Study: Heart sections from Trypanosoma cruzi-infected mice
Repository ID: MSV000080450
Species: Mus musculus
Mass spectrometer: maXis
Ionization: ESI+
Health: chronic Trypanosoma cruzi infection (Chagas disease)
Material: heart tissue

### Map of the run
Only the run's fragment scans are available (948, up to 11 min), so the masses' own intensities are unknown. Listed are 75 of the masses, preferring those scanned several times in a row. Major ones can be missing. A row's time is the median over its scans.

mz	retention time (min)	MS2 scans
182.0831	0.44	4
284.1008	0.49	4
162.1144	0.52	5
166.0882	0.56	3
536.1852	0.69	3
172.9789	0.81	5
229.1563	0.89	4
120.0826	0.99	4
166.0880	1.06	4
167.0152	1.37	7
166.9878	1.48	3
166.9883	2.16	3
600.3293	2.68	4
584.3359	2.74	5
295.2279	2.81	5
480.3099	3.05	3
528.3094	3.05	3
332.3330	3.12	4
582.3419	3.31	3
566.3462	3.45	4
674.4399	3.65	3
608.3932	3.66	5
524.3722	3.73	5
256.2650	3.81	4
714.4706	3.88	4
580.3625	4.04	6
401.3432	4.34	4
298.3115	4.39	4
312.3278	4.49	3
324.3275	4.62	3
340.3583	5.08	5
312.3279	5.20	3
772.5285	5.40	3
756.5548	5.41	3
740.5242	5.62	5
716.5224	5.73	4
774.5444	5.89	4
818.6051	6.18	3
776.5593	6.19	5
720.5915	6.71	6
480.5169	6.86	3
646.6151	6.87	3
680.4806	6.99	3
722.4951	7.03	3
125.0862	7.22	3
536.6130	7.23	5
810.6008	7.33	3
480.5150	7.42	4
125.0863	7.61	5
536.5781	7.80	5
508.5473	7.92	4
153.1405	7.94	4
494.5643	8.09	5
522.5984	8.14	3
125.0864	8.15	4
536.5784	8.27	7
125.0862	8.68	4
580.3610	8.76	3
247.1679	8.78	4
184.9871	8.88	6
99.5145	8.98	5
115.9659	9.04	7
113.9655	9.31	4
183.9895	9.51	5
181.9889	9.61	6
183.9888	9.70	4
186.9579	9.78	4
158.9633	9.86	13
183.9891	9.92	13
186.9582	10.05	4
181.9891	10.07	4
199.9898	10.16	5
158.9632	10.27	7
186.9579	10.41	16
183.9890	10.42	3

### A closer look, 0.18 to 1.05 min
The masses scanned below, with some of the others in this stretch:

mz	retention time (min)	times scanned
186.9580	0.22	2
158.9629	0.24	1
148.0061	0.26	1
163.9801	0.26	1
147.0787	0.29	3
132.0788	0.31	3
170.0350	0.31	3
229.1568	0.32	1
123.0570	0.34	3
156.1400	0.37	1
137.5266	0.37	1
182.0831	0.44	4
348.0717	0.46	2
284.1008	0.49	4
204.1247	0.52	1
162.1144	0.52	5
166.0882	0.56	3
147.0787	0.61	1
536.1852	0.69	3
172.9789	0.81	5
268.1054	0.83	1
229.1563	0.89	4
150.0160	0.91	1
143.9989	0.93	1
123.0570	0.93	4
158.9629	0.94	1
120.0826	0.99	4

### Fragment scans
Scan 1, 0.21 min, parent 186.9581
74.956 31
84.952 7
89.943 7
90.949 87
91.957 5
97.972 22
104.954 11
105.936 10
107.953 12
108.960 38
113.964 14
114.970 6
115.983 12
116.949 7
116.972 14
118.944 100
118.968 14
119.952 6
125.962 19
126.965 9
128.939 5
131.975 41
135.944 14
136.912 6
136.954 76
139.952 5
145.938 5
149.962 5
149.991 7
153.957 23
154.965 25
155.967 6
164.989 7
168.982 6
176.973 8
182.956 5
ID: Reads as inorganic or metal-containing ion.

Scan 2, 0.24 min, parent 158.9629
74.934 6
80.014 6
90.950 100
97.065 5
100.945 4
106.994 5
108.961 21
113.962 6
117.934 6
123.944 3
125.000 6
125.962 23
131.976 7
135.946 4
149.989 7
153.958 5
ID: Reads as salt cluster ion.

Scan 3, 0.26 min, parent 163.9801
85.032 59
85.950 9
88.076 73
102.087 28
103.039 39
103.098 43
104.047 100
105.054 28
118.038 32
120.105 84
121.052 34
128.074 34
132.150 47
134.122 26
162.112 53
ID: No confident match or formula.

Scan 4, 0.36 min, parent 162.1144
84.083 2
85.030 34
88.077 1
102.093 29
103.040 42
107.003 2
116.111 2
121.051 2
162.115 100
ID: Mass differences fit C3H9N to 103.040, C2H4O2 to 102.093.

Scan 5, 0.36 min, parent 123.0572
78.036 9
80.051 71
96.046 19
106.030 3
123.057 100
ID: Mass differences fit HCN to 96.046, HNCO to 80.051, CH3NO to 78.036.

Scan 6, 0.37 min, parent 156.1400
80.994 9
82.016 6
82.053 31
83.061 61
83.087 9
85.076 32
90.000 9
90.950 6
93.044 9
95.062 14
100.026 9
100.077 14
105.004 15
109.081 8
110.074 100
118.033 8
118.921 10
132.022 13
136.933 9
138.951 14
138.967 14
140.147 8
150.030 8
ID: Mass differences fit C4H8 to 100.077. Low-mass fragments fit 100.077 C5H10NO+.

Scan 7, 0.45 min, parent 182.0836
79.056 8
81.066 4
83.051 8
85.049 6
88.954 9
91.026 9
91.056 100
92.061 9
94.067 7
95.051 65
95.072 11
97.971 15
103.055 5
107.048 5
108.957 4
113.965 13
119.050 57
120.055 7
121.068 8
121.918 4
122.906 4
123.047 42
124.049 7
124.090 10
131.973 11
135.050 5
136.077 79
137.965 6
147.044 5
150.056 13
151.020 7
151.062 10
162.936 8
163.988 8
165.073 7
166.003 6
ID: Tentative composition C6H16NO3S+. This scan alone may not settle the call.

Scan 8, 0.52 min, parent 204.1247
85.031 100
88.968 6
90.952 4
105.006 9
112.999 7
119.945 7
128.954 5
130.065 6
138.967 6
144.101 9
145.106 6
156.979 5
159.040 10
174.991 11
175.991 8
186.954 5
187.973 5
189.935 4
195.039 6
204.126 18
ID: Composition C9H18NO4+; not identified further. This scan alone may not settle the call. Some main peaks are unassigned, so the spectrum may be mixed.

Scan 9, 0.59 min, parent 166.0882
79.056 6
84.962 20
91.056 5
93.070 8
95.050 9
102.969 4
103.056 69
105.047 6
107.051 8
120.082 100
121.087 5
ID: Mass differences fit CH2O2 to 120.082.

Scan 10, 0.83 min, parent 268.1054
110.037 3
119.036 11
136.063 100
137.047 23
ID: [M+H]+ of C10H13N5O4, probably Adenosine, Nc1ncnc2c1ncn2C1OC(CO)C(O)C1O. Likely class: Purine nucleosides.
Peaks: 119.036 = C5H3N4+; 136.063 = C7H8N2O+•; 137.047 = C7H7NO2+•
Ranked candidates for C10H13N5O4 [M+H]+: 84% Adenosine, Nc1ncnc2c1ncn2C1OC(CO)C(O)C1O; 16% other

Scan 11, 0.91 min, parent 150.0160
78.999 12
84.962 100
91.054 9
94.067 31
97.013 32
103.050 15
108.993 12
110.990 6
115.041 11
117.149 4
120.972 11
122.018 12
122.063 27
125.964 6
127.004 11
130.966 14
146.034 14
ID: Reads as inorganic or metal-containing ion. This scan alone may not settle the call.

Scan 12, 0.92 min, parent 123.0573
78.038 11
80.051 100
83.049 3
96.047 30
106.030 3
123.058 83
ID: Mass differences fit HCN to 96.047, HNCO to 80.051.

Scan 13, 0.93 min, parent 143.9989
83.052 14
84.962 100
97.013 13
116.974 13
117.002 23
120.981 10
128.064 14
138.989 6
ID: Reads as inorganic or metal-containing ion.

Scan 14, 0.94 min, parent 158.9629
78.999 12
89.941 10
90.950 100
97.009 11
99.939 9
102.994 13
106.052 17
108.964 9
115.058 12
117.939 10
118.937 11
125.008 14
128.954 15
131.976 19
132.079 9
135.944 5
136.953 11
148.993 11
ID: Reads as salt cluster ion. This scan alone may not settle the call.

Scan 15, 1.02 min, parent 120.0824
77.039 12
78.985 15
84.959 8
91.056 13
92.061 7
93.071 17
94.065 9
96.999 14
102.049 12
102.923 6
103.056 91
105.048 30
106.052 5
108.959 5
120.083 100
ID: Mass differences fit NH3 to 103.056, HCN to 93.071. Low-mass fragments fit 94.065 C6H8N+, 77.039 C6H5+.

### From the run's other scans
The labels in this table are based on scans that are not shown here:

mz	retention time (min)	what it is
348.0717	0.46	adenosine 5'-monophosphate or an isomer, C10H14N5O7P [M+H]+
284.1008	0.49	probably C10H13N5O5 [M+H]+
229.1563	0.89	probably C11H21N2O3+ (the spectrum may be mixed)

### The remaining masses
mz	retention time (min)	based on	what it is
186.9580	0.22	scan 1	probably an inorganic or metal-containing ion
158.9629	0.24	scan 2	probably a salt cluster ion
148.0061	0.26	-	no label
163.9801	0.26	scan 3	no label
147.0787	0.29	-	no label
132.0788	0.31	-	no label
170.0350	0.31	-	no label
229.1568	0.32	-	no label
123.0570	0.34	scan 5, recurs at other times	no label (perhaps background, or a peak's tail)
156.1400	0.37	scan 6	no label
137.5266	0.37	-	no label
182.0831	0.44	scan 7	tentatively C6H16NO3S+
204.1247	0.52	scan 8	probably C9H18NO4+ (the spectrum may be mixed)
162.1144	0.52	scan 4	no label
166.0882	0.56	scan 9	no label
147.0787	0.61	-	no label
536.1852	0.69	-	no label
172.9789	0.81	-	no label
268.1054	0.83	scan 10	likely Adenosine, C10H13N5O4 [M+H]+
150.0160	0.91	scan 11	probably an inorganic or metal-containing ion
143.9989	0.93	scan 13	probably an inorganic or metal-containing ion
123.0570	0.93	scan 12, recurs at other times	no label (perhaps background, or a peak's tail)
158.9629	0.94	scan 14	probably a salt cluster ion
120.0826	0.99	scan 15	no label